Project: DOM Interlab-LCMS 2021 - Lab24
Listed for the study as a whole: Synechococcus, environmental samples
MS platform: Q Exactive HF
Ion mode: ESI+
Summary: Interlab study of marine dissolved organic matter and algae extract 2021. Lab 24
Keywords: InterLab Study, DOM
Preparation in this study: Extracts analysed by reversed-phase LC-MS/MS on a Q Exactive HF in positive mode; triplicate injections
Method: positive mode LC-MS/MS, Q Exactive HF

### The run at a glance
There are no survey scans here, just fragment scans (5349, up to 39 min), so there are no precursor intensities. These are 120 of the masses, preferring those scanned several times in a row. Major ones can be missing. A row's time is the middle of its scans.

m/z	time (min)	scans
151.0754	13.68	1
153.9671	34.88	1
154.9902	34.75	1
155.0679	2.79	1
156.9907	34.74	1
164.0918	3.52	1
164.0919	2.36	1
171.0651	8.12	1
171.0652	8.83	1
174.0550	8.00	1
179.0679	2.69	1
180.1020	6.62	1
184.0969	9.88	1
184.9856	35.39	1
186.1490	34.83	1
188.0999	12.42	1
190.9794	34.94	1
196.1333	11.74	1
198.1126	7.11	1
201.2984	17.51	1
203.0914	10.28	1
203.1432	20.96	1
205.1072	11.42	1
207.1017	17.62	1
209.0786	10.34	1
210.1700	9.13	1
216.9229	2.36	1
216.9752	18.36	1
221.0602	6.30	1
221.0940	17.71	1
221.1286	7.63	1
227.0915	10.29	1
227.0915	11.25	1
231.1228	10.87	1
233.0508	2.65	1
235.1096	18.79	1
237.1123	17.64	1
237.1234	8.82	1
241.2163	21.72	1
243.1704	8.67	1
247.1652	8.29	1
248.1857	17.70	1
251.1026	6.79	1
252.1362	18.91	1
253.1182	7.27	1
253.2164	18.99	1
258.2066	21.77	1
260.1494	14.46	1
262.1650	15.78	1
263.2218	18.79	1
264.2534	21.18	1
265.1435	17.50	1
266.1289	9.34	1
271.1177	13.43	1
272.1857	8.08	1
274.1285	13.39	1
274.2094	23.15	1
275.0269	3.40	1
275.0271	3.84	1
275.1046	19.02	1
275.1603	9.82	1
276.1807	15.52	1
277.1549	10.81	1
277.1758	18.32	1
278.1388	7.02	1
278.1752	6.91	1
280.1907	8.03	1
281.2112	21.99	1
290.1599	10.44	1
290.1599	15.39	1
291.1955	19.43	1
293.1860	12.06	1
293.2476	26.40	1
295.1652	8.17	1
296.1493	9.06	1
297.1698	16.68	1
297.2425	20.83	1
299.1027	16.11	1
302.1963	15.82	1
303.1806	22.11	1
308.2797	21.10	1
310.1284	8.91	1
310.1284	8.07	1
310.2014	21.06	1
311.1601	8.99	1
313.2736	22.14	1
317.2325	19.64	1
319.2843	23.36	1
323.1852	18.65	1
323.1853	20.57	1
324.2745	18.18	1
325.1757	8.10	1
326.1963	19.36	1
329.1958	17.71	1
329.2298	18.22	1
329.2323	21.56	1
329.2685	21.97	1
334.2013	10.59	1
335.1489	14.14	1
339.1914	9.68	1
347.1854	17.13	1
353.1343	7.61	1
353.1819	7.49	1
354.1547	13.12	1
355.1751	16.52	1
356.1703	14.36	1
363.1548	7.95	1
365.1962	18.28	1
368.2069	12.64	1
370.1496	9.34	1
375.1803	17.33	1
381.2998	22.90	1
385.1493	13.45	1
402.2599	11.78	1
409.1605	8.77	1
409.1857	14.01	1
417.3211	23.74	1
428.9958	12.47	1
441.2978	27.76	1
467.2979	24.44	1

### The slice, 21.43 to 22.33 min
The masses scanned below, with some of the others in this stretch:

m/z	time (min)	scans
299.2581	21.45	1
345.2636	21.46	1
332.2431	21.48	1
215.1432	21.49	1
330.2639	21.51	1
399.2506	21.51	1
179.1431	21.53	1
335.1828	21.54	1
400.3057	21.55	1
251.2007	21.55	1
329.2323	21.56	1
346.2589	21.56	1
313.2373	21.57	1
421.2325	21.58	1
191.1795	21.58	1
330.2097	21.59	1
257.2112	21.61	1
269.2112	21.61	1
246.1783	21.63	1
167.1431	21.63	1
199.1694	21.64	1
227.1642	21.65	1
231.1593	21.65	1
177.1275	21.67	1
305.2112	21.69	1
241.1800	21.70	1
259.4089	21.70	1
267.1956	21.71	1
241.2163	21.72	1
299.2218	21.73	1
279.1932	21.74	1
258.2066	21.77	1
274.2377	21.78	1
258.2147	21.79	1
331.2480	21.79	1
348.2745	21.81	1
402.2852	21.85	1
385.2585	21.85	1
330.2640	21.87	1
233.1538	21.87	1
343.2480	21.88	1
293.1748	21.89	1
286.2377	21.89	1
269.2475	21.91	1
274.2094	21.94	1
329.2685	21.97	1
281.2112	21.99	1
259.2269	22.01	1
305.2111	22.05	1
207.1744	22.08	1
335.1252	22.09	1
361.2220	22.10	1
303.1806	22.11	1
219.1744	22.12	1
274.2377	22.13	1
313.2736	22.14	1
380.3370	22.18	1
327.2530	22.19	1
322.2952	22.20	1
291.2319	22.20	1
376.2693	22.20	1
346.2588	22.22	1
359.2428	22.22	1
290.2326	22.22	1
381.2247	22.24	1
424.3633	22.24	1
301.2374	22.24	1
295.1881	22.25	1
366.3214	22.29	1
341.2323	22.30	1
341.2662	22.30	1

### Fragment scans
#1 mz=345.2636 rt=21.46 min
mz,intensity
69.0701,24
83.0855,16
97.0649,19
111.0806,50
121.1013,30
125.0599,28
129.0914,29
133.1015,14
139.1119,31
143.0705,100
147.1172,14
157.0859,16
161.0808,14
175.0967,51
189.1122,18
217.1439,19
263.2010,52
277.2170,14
Peaks explained: 263.2010 C17H27O2+, 175.0967 C8H15O4+, 143.0705 C7H11O3+. Likely formula C19H36O5 ([M+H]+, ion C19H37O5+).

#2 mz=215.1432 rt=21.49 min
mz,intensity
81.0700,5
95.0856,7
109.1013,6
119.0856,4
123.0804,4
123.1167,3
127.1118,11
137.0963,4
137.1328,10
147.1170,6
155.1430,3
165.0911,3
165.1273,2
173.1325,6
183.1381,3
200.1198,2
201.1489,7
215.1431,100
Assigned product ions: 173.1325 C13H17+, 127.1118 C8H15O+, 95.0856 C7H11+. The ion is C15H19O+.

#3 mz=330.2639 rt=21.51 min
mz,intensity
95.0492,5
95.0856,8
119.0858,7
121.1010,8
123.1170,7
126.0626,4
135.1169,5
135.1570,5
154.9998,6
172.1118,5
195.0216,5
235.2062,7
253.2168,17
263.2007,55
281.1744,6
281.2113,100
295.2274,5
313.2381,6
Peaks explained: 281.2113 C17H29O3+, 263.2007 C17H27O2+, 253.2168 C16H29O2+, 95.0856 C7H11+. The ion is C18H36NO4+.

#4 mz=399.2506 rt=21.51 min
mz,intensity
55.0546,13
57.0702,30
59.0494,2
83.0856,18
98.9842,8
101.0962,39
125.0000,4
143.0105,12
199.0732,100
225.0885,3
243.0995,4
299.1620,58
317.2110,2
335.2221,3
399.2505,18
Peaks explained: 299.1620 C12H28O6P+, 199.0732 C6H16O5P+. C18H39O7P, seen as [M+H]+; assigned to Tri(butoxyethyl)phosphate, CCCCOCCOP(=O)(OCCOCCCC)OCCOCCCC. Likely class: Organic phosphoric acids and derivatives.
Possible structures for C18H39O7P [M+H]+ (probability):
Tri(butoxyethyl)phosphate, CCCCOCCOP(=O)(OCCOCCCC)OCCOCCCC (0.97)
other (0.03)

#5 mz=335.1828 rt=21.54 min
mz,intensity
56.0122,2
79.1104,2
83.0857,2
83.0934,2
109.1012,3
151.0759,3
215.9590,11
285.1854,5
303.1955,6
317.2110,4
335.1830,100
Tentative composition C17H28NaO5+. Another ion of the same compound would help confirm this.

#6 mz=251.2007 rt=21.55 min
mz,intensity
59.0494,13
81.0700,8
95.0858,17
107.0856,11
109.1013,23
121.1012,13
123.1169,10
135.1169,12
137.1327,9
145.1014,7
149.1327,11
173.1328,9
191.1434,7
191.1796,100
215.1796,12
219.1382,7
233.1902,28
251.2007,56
Fragment formulas: 233.1902 C16H25O+, 191.1796 C14H23+. The ion is C16H27O2+.

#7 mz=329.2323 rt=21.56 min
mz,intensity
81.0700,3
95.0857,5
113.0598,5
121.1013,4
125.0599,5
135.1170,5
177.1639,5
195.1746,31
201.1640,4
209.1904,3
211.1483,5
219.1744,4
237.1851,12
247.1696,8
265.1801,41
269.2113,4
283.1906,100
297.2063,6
Peaks explained: 283.1906 C16H27O4+, 265.1801 C16H25O3+. Likely formula C18H32O5 ([M+H]+, ion C18H33O5+).

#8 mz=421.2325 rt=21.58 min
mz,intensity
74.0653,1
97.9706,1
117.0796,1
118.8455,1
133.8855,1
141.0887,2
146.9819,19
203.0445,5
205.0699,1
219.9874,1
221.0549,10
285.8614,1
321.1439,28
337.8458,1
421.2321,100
Comes out with scan 4, and together they fit one molecule, C18H39O7P, as [M+H]+ there and [M+Na]+ here. So this ion is probably C18H39NaO7P+.
Possible structures for C18H39O7P [M+Na]+ (probability):
Tri(butoxyethyl)phosphate, CCCCOCCOP(=O)(OCCOCCCC)OCCOCCCC (0.17)
other (0.83)

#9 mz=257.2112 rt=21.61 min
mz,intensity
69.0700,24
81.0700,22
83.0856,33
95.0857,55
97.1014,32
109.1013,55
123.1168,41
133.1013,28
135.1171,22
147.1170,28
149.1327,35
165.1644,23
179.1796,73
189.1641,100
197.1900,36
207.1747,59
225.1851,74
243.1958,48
Assigned product ions: 225.1851 C14H25O2+, 189.1641 C14H21+, 179.1796 C13H23+. Likely formula C15H28O3 ([M+H]+, ion C15H29O3+).

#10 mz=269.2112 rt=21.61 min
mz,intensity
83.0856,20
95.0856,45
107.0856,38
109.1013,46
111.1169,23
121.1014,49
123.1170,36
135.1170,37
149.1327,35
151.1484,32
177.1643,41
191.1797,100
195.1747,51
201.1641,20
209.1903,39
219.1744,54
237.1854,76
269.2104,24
Fragments: 237.1854 C15H25O2+, 219.1744 C15H23O+, 195.1747 C13H23O+, 191.1797 C14H23+, 121.1014 C9H13+, 109.1013 C8H13+. Likely formula C16H28O3 ([M+H]+, ion C16H29O3+).

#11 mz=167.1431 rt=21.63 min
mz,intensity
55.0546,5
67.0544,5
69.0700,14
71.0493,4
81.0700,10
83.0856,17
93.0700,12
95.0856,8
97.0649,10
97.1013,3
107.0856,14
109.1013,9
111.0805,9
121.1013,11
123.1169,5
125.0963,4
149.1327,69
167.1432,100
Fragment formulas: 149.1327 C11H17+, 121.1013 C9H13+, 107.0856 C8H11+, 93.0700 C7H9+, 83.0856 C6H11+, 69.0700 C5H9+. Level 3: related to the [M+H-2H2O]+ ion of 12-Hydroxy lauric acid, O=C(O)CCCCCCCCCCCO, with -CH2 (-14.0157 Da). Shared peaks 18, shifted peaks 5. That gives C11H19O+.

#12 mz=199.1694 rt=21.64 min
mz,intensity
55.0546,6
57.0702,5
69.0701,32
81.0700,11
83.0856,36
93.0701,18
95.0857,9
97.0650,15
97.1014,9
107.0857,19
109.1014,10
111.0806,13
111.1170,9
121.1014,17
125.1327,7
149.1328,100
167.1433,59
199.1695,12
Peaks explained: 167.1433 C11H19O+, 149.1328 C11H17+, 83.0856 C6H11+. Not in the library, but it fragments like Dodecanedioic acid (O=C(O)CCCCCCCCCCC(=O)O) offset by -31.9898 = -O2. (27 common, 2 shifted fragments) So [M+H]+ of C12H22O2. Probably two oxygens fewer; the site is not known. The scaffold is a hypothesis.

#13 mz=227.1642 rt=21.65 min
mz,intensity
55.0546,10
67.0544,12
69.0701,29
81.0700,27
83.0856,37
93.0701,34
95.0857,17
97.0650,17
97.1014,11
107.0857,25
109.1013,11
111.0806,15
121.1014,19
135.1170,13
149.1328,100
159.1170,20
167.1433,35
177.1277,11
Peaks explained: 149.1328 C11H17+, 83.0856 C6H11+. Level 3: related to the [M+H-H2O]+ ion of Dodecanedioic acid, O=C(O)CCCCCCCCCCC(=O)O, with +CH2 (+14.0157 Da). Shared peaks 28, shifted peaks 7. Ion formula C13H23O3+. Likely change: one more CH2 (methylated form or homolog). The formula is firmer than the structure.

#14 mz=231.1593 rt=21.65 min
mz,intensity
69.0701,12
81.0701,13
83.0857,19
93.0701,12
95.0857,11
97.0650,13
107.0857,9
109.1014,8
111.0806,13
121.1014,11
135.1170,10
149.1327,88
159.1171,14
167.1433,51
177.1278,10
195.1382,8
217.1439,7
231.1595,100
Assigned ions: 167.1433 C11H19O+, 159.1171 C12H15+, 149.1327 C11H17+, 83.0857 C6H11+. The ion is C12H23O4+. Likely class: Fatty Acyls. May be an in-source fragment.

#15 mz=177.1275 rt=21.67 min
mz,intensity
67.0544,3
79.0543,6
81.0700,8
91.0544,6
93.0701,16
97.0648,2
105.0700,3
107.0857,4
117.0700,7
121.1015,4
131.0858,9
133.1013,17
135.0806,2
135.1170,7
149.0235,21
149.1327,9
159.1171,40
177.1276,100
Fragments: 159.1171 C12H15+, 133.1013 C10H13+. The ion is C12H17O+.

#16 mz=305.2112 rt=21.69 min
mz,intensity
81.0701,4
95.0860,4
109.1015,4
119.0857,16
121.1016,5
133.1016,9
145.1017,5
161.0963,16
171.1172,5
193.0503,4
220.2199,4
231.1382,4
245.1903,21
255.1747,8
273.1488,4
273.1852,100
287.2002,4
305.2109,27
Assigned product ions: 273.1852 C18H25O2+, 245.1903 C17H25O+. The ion is C19H29O3+.

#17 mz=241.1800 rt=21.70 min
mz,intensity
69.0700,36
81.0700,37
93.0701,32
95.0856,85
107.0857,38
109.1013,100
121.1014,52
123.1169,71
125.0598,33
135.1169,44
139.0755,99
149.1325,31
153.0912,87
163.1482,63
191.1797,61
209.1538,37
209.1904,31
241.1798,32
Fragments: 153.0912 C9H13O2+, 139.0755 C8H11O2+, 109.1013 C8H13+, 95.0856 C7H11+. Level 3: related to FA 14:1, with +O -H2 (+13.9793 Da). 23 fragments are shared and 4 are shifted. Ion C14H25O3+, neutral C14H24O3. The link is tentative.

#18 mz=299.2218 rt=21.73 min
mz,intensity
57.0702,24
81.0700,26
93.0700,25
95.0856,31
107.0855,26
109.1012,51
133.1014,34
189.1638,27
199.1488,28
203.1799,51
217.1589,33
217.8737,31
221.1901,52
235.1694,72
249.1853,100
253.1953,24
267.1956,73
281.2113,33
Peaks explained: 267.1956 C16H27O3+, 249.1853 C16H25O2+, 235.1694 C15H23O2+. The ion is C17H31O4+.

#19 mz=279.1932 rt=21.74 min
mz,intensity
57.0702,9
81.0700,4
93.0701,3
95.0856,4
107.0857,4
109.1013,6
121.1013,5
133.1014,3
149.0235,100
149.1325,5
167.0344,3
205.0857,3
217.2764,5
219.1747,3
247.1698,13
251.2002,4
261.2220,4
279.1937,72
The ion is C15H28NaO3+. Another ion of the same compound would help confirm this.

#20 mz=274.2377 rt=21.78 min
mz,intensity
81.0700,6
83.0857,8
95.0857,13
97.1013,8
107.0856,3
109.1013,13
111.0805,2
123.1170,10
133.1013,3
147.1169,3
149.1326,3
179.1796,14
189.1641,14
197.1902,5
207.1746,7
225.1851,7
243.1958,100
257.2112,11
Peaks explained: 243.1958 C14H27O3+, 189.1641 C14H21+, 179.1796 C13H23+. Likely formula C15H28O3 ([M+NH4]+, ion C15H32NO3+). Likely class: Fatty Acyls.

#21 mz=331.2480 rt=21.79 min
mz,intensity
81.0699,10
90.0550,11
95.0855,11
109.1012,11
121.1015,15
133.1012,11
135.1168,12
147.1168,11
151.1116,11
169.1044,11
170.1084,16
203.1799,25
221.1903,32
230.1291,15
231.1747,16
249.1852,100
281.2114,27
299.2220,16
Assigned ions: 281.2114 C17H29O3+, 249.1852 C16H25O2+, 221.1903 C15H25O+. Likely formula C18H34O5 ([M+H]+, ion C18H35O5+). Likely class: Fatty Acyls.
Possible structures for C18H34O5 [M+H]+ (probability):
COC(=O)CCCCCCCC(O)CCCCCCC(=O)OC (in silico) (0.12)
other (0.88)

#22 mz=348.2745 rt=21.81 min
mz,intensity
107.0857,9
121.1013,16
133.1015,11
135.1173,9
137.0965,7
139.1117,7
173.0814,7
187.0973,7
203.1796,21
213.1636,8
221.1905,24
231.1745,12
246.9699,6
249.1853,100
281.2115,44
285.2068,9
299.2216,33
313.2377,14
Appears at about the same time as scan 21, and together they fit one molecule, C18H34O5, as [M+H]+ there and [M+NH4]+ here. The ion is then C18H38NO5+.

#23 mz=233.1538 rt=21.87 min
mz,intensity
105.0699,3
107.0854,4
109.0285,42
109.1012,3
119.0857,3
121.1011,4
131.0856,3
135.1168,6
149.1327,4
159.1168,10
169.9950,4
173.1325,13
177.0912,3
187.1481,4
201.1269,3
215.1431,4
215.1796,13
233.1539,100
Assigned ions: 173.1325 C13H17+, 159.1168 C12H15+, 109.0285 C6H5O2+. The ion is C15H21O2+.

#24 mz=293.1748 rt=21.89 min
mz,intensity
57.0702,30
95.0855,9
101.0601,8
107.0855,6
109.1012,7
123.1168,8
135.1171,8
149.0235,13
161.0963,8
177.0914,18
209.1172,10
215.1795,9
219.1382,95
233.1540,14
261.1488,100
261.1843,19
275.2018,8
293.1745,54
Losses from the precursor: CH4O to 261.1488, C2H4O2 to 233.1540. Assigned ions: 261.1488 C16H21O3+, 233.1540 C15H21O2+, 219.1382 C14H19O2+, 177.0914 C11H13O2+, 149.0235 C8H5O3+, 57.0702 C4H9+. Likely formula C17H24O4 ([M+H]+, ion C17H25O4+).

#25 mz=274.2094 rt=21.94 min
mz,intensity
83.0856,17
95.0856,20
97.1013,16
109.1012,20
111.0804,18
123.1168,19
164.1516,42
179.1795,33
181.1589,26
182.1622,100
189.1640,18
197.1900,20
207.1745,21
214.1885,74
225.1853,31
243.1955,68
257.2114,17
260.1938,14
Losses from the precursor: C2H4O2 to 214.1885. Likely formula C15H28O4 ([M+H]+, ion C15H29O4+). Likely class: Fatty Acyls. The selected precursor is its M+1 isotope peak.

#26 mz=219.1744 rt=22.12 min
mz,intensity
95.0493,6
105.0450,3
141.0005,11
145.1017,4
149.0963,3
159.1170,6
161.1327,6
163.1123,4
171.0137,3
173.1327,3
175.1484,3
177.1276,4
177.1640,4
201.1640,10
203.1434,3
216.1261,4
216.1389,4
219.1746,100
Losses from the precursor: H2O to 201.1640, C2H2O to 177.1640, C3H6 to 177.1276, C4H8 to 163.1123. Fragment formulas: 201.1640 C15H21+, 159.1170 C12H15+, 95.0493 C6H7O+. The ion is C15H23O+.

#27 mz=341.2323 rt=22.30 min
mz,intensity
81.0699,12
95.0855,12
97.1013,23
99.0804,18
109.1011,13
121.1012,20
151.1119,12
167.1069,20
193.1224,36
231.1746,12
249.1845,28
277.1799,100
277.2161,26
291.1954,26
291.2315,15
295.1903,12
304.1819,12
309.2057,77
Losses from the precursor: CH4O to 309.2057, C2H6O to 295.1903, CH2O2 + H2O to 277.2161. Fragments: 309.2057 C18H29O4+, 277.1799 C17H25O3+, 193.1224 C12H17O2+. Likely formula C19H32O5 ([M+H]+, ion C19H33O5+).

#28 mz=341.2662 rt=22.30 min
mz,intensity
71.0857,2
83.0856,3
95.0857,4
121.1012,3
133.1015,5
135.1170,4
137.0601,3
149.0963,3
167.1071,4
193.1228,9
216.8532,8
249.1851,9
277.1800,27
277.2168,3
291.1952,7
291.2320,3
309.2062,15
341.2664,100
The ion is C18H38NaO4+. Another ion of the same compound would help confirm this.

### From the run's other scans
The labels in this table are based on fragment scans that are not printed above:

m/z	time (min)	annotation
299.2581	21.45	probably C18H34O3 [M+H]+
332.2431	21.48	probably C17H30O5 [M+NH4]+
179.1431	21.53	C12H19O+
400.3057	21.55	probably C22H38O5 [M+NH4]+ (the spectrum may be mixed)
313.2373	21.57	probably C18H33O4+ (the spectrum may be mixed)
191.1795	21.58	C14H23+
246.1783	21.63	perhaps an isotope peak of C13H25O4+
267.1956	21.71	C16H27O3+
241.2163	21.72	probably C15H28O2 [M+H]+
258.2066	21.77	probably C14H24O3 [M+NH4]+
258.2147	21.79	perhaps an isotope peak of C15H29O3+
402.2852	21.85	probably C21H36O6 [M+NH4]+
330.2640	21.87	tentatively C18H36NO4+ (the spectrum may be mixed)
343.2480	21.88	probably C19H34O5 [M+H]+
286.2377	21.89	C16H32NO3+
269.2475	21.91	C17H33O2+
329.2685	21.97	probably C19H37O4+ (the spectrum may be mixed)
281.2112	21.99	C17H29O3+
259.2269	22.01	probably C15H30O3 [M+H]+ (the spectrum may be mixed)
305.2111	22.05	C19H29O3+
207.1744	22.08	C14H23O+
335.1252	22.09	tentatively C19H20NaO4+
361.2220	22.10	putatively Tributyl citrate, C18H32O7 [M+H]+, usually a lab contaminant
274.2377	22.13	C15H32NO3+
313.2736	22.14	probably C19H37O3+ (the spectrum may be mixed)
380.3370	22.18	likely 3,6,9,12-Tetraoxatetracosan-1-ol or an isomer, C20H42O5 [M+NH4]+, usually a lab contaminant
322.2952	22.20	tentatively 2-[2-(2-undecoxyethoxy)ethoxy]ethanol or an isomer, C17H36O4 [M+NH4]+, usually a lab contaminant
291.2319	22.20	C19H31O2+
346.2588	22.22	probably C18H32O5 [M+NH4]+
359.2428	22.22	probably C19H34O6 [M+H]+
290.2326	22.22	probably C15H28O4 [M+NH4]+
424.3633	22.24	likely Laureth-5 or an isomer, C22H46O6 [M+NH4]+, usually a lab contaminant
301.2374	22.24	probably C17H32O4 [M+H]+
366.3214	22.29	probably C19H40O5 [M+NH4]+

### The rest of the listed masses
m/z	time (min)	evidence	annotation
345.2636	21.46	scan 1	probably C19H36O5 [M+H]+
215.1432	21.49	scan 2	C15H19O+
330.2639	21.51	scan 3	C18H36NO4+
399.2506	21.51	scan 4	Tri(butoxyethyl)phosphate, C18H39O7P [M+H]+, usually a lab contaminant
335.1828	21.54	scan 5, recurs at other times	tentatively C17H28NaO5+ (perhaps background, or a peak's tail)
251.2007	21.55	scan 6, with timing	probably [M+H-H2O]+ of the molecule that gives 269.2112 (C16H28O3)
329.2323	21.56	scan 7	probably C18H32O5 [M+H]+
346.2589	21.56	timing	probably [M+NH4]+ of the molecule that gives 329.2323 (C18H32O5)
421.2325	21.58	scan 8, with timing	probably [M+Na]+ of the molecule that gives 399.2506 (Tri(butoxyethyl)phosphate), usually a lab contaminant
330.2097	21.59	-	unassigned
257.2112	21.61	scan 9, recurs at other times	probably C15H28O3 [M+H]+ (perhaps background, or a peak's tail)
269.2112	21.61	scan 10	probably C16H28O3 [M+H]+
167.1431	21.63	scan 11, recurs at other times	C11H19O+ (perhaps background, or a peak's tail)
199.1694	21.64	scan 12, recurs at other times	probably C12H22O2 [M+H]+ (perhaps background, or a peak's tail)
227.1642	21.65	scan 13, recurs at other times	C13H23O3+ (perhaps background, or a peak's tail)
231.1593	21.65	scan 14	C12H23O4+
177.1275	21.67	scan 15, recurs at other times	C12H17O+ (perhaps background, or a peak's tail)
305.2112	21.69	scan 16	C19H29O3+
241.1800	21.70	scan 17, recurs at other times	C14H25O3+ (perhaps background, or a peak's tail)
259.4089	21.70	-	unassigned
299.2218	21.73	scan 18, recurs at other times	C17H31O4+ (perhaps background, or a peak's tail)
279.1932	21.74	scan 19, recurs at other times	probably C15H28NaO3+ (perhaps background, or a peak's tail)
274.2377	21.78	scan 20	probably C15H28O3 [M+NH4]+
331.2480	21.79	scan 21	probably C18H34O5 [M+H]+
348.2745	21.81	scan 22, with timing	probably [M+NH4]+ of the molecule that gives 331.2480 (C18H34O5)
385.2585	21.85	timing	probably [M+H]+ of the molecule that gives 402.2852 (C21H36O6)
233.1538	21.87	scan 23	C15H21O2+
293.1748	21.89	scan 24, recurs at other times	probably C17H24O4 [M+H]+ (perhaps background, or a peak's tail)
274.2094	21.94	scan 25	perhaps an isotope peak of C15H29O4+
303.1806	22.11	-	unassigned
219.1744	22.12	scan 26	C15H23O+
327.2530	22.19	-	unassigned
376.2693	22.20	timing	probably [M+NH4]+ of the molecule that gives 359.2428 (C19H34O6)
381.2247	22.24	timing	probably [M+Na]+ of the molecule that gives 359.2428 (C19H34O6)
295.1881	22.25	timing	probably [M+Na]+ of the molecule that gives 290.2326 (C15H28O4)
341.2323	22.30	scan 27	probably C19H32O5 [M+H]+
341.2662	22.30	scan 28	probably C18H38NaO4+

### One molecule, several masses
- At 21.51 min, 2 masses probably come from one molecule, Tri(butoxyethyl)phosphate (C18H39O7P), usually a lab contaminant: 399.2506 [M+H]+ and 421.2325 [M+Na]+.
- At 21.56 min, 2 masses probably come from one molecule, C18H32O5: 329.2323 [M+H]+ and 346.2589 [M+NH4]+.
- At 21.61 min, 2 masses probably come from one molecule, C16H28O3: 269.2112 [M+H]+ and 251.2007 [M+H-H2O]+.
- At 21.79 min, 2 masses probably come from one molecule, C18H34O5: 331.2480 [M+H]+ and 348.2745 [M+NH4]+.
- At 21.85 min, 2 masses probably come from one molecule, C21H36O6: 402.2852 [M+NH4]+ and 385.2585 [M+H]+.
- At 22.22 min, 3 masses probably come from one molecule, C19H34O6: 359.2428 [M+H]+, 381.2247 [M+Na]+ and 376.2693 [M+NH4]+.
- At 22.22 min, 2 masses probably come from one molecule, C15H28O4: 290.2326 [M+NH4]+ and 295.1881 [M+Na]+.